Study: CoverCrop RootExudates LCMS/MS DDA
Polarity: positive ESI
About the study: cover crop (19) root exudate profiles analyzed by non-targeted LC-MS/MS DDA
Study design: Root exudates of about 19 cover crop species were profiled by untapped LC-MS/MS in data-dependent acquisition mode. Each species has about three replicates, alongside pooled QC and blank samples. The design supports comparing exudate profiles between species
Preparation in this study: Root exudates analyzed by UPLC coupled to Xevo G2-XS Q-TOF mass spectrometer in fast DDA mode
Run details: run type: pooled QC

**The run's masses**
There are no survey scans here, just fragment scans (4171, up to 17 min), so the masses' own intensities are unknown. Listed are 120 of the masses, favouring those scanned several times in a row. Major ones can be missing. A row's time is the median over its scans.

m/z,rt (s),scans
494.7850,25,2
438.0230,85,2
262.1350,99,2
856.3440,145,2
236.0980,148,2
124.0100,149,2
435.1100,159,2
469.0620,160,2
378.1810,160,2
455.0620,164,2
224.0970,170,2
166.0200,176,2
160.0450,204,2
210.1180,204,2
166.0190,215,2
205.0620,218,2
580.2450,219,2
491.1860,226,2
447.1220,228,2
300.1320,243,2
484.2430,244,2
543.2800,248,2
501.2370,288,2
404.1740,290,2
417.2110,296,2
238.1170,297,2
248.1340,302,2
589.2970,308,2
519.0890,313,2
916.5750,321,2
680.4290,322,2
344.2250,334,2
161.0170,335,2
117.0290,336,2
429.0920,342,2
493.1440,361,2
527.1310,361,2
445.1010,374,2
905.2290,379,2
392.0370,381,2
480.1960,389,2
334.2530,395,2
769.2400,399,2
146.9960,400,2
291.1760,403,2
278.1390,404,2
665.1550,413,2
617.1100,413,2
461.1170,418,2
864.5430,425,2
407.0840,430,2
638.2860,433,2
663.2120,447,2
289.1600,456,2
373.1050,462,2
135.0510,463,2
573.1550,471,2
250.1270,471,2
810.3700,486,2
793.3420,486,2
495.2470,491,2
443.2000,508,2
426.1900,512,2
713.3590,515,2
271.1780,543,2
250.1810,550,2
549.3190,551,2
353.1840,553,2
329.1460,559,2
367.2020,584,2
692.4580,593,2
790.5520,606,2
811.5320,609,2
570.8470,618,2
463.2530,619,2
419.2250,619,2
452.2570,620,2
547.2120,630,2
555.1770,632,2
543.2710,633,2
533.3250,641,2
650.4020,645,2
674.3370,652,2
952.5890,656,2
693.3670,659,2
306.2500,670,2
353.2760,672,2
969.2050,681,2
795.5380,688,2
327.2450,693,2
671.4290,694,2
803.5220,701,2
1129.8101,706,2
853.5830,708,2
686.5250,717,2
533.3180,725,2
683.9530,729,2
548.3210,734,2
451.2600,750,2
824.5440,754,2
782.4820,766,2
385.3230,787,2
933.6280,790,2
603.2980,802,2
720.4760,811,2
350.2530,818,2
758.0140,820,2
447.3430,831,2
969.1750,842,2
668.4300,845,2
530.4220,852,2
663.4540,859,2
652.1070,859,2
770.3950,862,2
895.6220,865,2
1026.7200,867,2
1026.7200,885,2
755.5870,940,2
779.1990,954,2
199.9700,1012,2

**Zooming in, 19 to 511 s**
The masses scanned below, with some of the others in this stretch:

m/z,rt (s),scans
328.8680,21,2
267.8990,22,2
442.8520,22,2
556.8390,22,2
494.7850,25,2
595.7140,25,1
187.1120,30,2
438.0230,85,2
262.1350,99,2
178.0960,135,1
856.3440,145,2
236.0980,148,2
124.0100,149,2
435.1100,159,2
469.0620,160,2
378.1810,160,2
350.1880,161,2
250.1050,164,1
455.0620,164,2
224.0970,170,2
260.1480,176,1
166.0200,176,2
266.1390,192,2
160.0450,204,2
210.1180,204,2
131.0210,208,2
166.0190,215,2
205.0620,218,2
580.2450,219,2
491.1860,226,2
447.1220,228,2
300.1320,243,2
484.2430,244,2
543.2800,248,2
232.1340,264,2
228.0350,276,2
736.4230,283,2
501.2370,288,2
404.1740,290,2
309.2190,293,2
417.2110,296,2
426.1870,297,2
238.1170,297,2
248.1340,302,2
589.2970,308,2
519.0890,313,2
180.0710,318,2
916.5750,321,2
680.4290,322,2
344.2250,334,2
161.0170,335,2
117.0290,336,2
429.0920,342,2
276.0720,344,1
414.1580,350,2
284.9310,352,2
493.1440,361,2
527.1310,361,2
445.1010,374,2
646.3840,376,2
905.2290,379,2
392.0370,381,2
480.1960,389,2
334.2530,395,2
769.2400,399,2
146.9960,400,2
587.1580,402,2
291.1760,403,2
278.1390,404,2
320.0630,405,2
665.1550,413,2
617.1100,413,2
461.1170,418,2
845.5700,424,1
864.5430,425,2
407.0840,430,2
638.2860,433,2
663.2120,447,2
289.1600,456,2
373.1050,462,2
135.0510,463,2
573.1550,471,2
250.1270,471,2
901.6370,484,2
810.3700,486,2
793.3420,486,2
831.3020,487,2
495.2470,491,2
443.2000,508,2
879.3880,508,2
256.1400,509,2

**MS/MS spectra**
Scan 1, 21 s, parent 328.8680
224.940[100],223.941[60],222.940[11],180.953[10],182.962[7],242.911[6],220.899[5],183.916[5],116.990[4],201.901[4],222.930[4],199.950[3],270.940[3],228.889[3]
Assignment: Reads as inorganic or metal-containing ion. Estimated probability 0.80.

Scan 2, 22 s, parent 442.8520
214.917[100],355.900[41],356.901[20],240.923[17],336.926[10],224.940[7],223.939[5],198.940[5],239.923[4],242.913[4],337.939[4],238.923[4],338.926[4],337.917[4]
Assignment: Reads as inorganic or metal-containing ion. Estimated probability 0.80.

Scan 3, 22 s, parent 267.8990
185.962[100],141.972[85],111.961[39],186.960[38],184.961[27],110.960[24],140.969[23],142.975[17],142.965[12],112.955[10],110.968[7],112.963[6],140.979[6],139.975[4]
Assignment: Reads as inorganic or metal-containing ion. Estimated probability 0.80.

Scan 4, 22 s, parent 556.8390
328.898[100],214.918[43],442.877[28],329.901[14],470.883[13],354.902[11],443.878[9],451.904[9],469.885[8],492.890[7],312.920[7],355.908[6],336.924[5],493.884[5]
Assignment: Reads as inorganic or metal-containing ion. Estimated probability 0.80.

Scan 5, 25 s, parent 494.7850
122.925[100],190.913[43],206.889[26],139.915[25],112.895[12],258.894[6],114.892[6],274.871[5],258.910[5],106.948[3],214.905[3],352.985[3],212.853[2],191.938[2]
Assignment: Reads as inorganic or metal-containing ion. Estimated probability 0.80.

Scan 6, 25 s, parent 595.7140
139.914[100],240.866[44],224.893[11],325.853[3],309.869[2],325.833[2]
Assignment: Reads as inorganic or metal-containing ion. Estimated probability 0.65.

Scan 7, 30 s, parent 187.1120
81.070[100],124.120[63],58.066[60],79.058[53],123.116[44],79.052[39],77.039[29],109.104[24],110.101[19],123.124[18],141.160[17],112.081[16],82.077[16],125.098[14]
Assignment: Tentative composition C13H15O+. The call may need more than this one scan. Some main peaks are unassigned, so the spectrum may be mixed.

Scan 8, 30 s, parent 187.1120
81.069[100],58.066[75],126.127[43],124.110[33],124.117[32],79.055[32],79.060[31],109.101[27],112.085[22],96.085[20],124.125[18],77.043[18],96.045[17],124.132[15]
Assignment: Tentative composition C13H15O+. The call may need more than this one scan. Some main peaks are unassigned, so the spectrum may be mixed.

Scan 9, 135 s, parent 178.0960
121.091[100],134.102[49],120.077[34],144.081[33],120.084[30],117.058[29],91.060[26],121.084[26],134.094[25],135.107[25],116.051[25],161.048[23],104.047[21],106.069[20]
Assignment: Tentative composition C9H12N3O+. Some main peaks are unassigned, so the spectrum may be mixed.

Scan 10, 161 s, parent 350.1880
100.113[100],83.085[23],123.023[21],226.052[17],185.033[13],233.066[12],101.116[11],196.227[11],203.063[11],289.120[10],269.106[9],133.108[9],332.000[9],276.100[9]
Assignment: Tentative composition C21H24N3O2+. This scan alone may not settle the call. Estimated probability 0.53.

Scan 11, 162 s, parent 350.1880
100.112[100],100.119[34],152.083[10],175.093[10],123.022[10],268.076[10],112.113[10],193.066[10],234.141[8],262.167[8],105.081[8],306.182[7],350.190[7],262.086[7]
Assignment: Tentative composition C21H24N3O2+. This scan alone may not settle the call. Estimated probability 0.59.

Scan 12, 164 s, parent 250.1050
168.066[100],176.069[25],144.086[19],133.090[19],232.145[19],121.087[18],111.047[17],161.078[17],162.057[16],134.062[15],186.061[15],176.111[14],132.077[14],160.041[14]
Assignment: Tentative composition C11H17NNaO4+. Another ion of the same compound would help confirm this.

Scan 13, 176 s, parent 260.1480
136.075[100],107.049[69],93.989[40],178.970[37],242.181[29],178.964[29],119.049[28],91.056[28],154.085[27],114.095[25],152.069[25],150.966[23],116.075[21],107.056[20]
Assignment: Fragments: 136.075 C8H10NO+, 119.049 C8H7O+, 107.049 C7H7O+. [M+H]+ of C12H21NO5; a weak lead is Celgosivir, CCCC(=O)OC1CN2CCC(O)C2C(O)C1O or something close to it.

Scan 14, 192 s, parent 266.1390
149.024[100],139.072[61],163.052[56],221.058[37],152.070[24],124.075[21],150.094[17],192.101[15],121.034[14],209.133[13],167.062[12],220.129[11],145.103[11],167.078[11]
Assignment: Assigned product ions: 192.101 C11H14NO2+, 152.070 C8H10NO2+, 149.024 C8H5O3+, 145.103 C11H13+, 124.075 C7H10NO+. Tentative composition C14H20NO4+. Some main peaks are unassigned, so the spectrum may be mixed.

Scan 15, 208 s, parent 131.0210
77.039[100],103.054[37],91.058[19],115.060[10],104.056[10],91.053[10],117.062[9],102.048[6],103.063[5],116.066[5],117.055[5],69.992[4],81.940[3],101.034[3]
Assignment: Tentative composition C2H3N4O3+. Some main peaks are unassigned, so the spectrum may be mixed.

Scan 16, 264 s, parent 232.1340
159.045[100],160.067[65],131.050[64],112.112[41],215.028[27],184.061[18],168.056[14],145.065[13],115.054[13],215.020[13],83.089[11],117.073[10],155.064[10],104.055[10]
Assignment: Assigned ions: 159.045 C10H7O2+, 145.065 C10H9O+, 131.050 C9H7O+, 115.054 C9H7+, 112.112 C7H14N+. Tentative composition C14H18NO2+. Estimated probability 0.85.

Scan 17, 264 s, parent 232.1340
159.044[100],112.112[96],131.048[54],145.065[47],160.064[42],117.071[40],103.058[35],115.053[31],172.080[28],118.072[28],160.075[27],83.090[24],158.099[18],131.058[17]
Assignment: Assigned ions: 159.044 C10H7O2+, 112.112 C7H14N+. Tentative composition C14H18NO2+. Estimated probability 0.58.

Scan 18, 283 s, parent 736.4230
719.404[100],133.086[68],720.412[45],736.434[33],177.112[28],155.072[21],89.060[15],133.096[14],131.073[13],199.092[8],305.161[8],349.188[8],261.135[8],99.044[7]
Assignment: Fragment formulas: 719.404 C32H63O17+, 177.112 C8H17O4+, 155.072 C8H11O3+, 133.086 C6H13O3+. Tentative composition C32H66NO17+. Estimated probability 0.56.

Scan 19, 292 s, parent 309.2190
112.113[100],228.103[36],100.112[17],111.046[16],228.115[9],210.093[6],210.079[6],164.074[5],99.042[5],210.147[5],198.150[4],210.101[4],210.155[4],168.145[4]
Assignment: Tentative composition C17H29N2O3+. Estimated probability 0.51.

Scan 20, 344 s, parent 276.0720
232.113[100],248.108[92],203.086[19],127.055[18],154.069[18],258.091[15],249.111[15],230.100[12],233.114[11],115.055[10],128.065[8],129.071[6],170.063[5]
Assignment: Probably not a sample metabolite as such: calcium adduct ion, CaC13H18NOS+. Estimated probability 0.53.

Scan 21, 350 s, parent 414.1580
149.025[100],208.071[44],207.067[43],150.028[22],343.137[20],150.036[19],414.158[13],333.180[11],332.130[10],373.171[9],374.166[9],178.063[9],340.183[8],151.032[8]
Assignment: Peaks explained: 208.071 C9H10N3O3+, 207.067 C11H12ClN2+. Tentative composition C22H25ClN3O3+. Estimated probability 0.54.
Candidates for C22H24ClN3O3 [M+H]+, with the chance of each: CCCN(Cc1nc2ccc(Cl)cc2n1CCC)C(=O)c1ccc2c(c1)OCO2, p=0.15; other, p=0.85

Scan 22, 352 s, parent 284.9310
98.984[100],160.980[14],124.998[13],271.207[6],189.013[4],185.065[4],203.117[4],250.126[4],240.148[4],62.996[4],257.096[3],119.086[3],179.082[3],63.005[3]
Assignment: Reads as inorganic or metal-containing ion. Estimated probability 0.80.

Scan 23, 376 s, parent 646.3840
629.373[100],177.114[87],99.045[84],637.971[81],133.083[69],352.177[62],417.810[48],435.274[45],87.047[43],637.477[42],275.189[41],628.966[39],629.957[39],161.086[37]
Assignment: Tentative composition C32H56NO12+. The call may need more than this one scan.

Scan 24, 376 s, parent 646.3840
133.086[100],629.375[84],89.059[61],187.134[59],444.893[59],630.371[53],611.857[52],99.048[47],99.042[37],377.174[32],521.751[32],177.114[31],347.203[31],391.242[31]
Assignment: Tentative composition C32H56NO12+. The call may need more than this one scan.

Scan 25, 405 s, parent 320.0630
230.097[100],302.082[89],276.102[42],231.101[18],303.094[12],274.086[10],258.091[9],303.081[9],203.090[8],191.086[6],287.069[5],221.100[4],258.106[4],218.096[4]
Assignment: Reads as metal adduct ion. Estimated probability 0.53.

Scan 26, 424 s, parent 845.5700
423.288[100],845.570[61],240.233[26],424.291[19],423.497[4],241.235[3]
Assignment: Tentative composition C40H85N4O10S2+. Estimated probability 0.71.

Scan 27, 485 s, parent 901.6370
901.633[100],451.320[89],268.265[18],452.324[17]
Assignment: Tentative composition C44H93N4O10S2+. Estimated probability 0.71.

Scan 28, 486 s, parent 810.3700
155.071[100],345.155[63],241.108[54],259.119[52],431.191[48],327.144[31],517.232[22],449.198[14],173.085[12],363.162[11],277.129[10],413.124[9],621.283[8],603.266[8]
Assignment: Peaks explained: 345.155 C16H25O8+, 155.071 C8H11O3+. Likely CC(O)CC(=O)OC(C)CC(=O)OC(C)CC(=O)OC(C)CC(=O)OC(C)CC(=O)OC(C)CC(=O)OC(C)CC(=O)OC(C)CC(=O)OC(C)CC(=O)O (C36H56O19, [M+NH4]+). Estimated probability 0.70. Likely class: Carboxylic acids and derivatives.
Candidates for C36H56O19 [M+NH4]+, with the chance of each: CC(O)CC(=O)OC(C)CC(=O)OC(C)CC(=O)OC(C)CC(=O)OC(C)CC(=O)OC(C)CC(=O)OC(C)CC(=O)OC(C)CC(=O)OC(C)CC(=O)O, p=0.70; other, p=0.30

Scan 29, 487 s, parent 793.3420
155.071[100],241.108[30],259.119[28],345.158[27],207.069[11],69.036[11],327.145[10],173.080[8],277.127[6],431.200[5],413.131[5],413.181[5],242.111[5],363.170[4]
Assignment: Comes out with scan 28, and the two masses fit one molecule, C36H56O19, as [M+NH4]+ there and [M+H]+ here. Tentatively CC(O)CC(=O)OC(C)CC(=O)OC(C)CC(=O)OC(C)CC(=O)OC(C)CC(=O)OC(C)CC(=O)OC(C)CC(=O)OC(C)CC(=O)OC(C)CC(=O)O (C36H56O19, [M+H]+). Estimated probability 0.67. Likely class: Carboxylic acids and derivatives.
Candidates for C36H56O19 [M+H]+, with the chance of each: CC(O)CC(=O)OC(C)CC(=O)OC(C)CC(=O)OC(C)CC(=O)OC(C)CC(=O)OC(C)CC(=O)OC(C)CC(=O)OC(C)CC(=O)OC(C)CC(=O)O, p=0.67; other, p=0.33

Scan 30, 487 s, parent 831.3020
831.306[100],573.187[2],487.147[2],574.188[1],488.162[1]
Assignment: Appears at about the same time as scan 28, and the two masses fit one molecule, C36H56O19, as [M+NH4]+ there and [M+K]+ here. That would make the ion C36H56KO19+.

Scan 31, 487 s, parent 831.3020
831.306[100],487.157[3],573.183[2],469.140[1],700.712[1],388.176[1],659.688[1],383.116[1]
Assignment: Elutes with scan 28, and together they fit one molecule, C36H56O19, as [M+NH4]+ there and [M+K]+ here. Tentatively CC(O)CC(=O)OC(C)CC(=O)OC(C)CC(=O)OC(C)CC(=O)OC(C)CC(=O)OC(C)CC(=O)OC(C)CC(=O)OC(C)CC(=O)OC(C)CC(=O)O (C36H56O19, [M+K]+). Another ion of the same compound would help confirm this. Estimated probability 0.51.

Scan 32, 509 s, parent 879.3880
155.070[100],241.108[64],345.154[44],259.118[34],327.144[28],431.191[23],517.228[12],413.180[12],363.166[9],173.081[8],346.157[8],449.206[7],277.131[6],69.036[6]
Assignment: Fragment formulas: 431.191 C20H31O10+, 345.154 C16H25O8+, 327.144 C16H23O7+, 259.118 C12H19O6+, 241.108 C12H17O5+, 155.070 C8H11O3+. Likely CC(O)CC(=O)OC(C)CC(=O)OC(C)CC(=O)OC(C)CC(=O)OC(C)CC(=O)OC(C)CC(=O)OC(C)CC(=O)OC(C)CC(=O)OC(C)CC(=O)OC(C)CC(=O)O (C40H62O21, [M+H]+). Estimated probability 0.72. Likely class: Carboxylic acids and derivatives.
Candidates for C40H62O21 [M+H]+, with the chance of each: CC(O)CC(=O)OC(C)CC(=O)OC(C)CC(=O)OC(C)CC(=O)OC(C)CC(=O)OC(C)CC(=O)OC(C)CC(=O)OC(C)CC(=O)OC(C)CC(=O)OC(C)CC(=O)O, p=0.72; other, p=0.28

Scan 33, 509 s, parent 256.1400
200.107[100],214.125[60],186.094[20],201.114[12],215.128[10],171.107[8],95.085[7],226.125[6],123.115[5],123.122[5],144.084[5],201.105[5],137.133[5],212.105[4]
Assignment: Probably not a sample metabolite as such: calcium adduct ion, CaC12H26NS+. Estimated probability 0.52.

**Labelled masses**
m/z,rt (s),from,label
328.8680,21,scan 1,probably an inorganic or metal-containing ion
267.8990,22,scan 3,probably an inorganic or metal-containing ion
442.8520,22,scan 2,probably an inorganic or metal-containing ion
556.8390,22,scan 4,probably an inorganic or metal-containing ion
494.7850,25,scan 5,probably an inorganic or metal-containing ion
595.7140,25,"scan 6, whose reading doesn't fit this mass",not assigned
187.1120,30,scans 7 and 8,tentatively C13H15O+ (the spectrum may be mixed)
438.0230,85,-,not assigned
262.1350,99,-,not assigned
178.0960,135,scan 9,tentatively C9H12N3O+ (the spectrum may be mixed)
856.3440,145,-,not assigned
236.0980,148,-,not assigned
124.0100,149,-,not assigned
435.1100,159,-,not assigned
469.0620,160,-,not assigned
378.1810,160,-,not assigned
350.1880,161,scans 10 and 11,tentatively C21H24N3O2+
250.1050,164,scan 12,tentatively C11H17NNaO4+
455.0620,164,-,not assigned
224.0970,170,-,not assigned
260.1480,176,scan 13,"tentatively Celgosivir or an isomer, C12H21NO5 [M+H]+"
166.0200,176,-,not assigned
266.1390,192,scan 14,tentatively C14H20NO4+ (the spectrum may be mixed)
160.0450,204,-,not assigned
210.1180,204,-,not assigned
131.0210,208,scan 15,tentatively C2H3N4O3+ (the spectrum may be mixed)
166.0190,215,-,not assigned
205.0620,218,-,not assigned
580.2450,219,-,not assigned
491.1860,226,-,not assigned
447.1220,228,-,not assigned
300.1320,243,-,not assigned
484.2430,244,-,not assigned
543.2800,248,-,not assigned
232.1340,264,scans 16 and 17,tentatively C14H18NO2+
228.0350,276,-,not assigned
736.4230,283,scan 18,"tentatively C32H66NO17+, in a PEG-type series, so probably a contaminant"
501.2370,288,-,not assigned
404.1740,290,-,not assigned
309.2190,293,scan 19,tentatively C17H29N2O3+
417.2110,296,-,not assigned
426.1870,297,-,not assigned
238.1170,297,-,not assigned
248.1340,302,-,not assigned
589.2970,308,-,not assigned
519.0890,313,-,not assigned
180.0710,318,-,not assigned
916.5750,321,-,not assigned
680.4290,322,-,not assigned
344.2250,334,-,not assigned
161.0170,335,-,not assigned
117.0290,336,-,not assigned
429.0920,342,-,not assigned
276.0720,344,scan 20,probably a calcium adduct ion
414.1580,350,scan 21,tentatively C22H25ClN3O3+
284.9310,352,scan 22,probably an inorganic or metal-containing ion
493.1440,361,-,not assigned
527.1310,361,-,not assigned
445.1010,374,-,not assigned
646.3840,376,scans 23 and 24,tentatively C32H56NO12+
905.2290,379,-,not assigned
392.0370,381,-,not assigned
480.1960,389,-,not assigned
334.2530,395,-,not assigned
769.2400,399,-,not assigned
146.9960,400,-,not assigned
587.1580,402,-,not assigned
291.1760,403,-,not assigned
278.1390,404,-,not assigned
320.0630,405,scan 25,probably a metal adduct ion
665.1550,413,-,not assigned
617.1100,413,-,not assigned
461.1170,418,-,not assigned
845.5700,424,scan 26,tentatively C40H85N4O10S2+
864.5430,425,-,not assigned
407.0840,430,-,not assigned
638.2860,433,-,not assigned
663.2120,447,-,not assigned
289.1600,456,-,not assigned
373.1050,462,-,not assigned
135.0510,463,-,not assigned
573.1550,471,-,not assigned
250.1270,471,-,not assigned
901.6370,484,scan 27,tentatively C44H93N4O10S2+
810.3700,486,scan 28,"likely CC(O)CC(=O)OC(C)CC(=O)OC(C)CC(=O)OC(C)CC(=O)OC(C)CC(=O)OC(C)CC(=O)OC(C)CC(=O)OC(C)CC(=O)OC(C)CC(=O)O, C36H56O19 [M+NH4]+, usually a lab contaminant"
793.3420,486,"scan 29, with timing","probably [M+H]+ of the molecule that gives 810.3700 (C36H56O19), usually a lab contaminant"
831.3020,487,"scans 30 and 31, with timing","probably [M+K]+ of the molecule that gives 810.3700 (C36H56O19), usually a lab contaminant"
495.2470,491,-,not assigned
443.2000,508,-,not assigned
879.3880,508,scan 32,"likely CC(O)CC(=O)OC(C)CC(=O)OC(C)CC(=O)OC(C)CC(=O)OC(C)CC(=O)OC(C)CC(=O)OC(C)CC(=O)OC(C)CC(=O)OC(C)CC(=O)OC(C)CC(=O)O, C40H62O21 [M+H]+"
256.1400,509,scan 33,probably a calcium adduct ion

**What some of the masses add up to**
- At 486 s, 3 masses probably come from one molecule, likely CC(O)CC(=O)OC(C)CC(=O)OC(C)CC(=O)OC(C)CC(=O)OC(C)CC(=O)OC(C)CC(=O)OC(C)CC(=O)OC(C)CC(=O)OC(C)CC(=O)O (C36H56O19), usually a lab contaminant: 810.3700 [M+NH4]+, 793.3420 [M+H]+ and 831.3020 [M+K]+.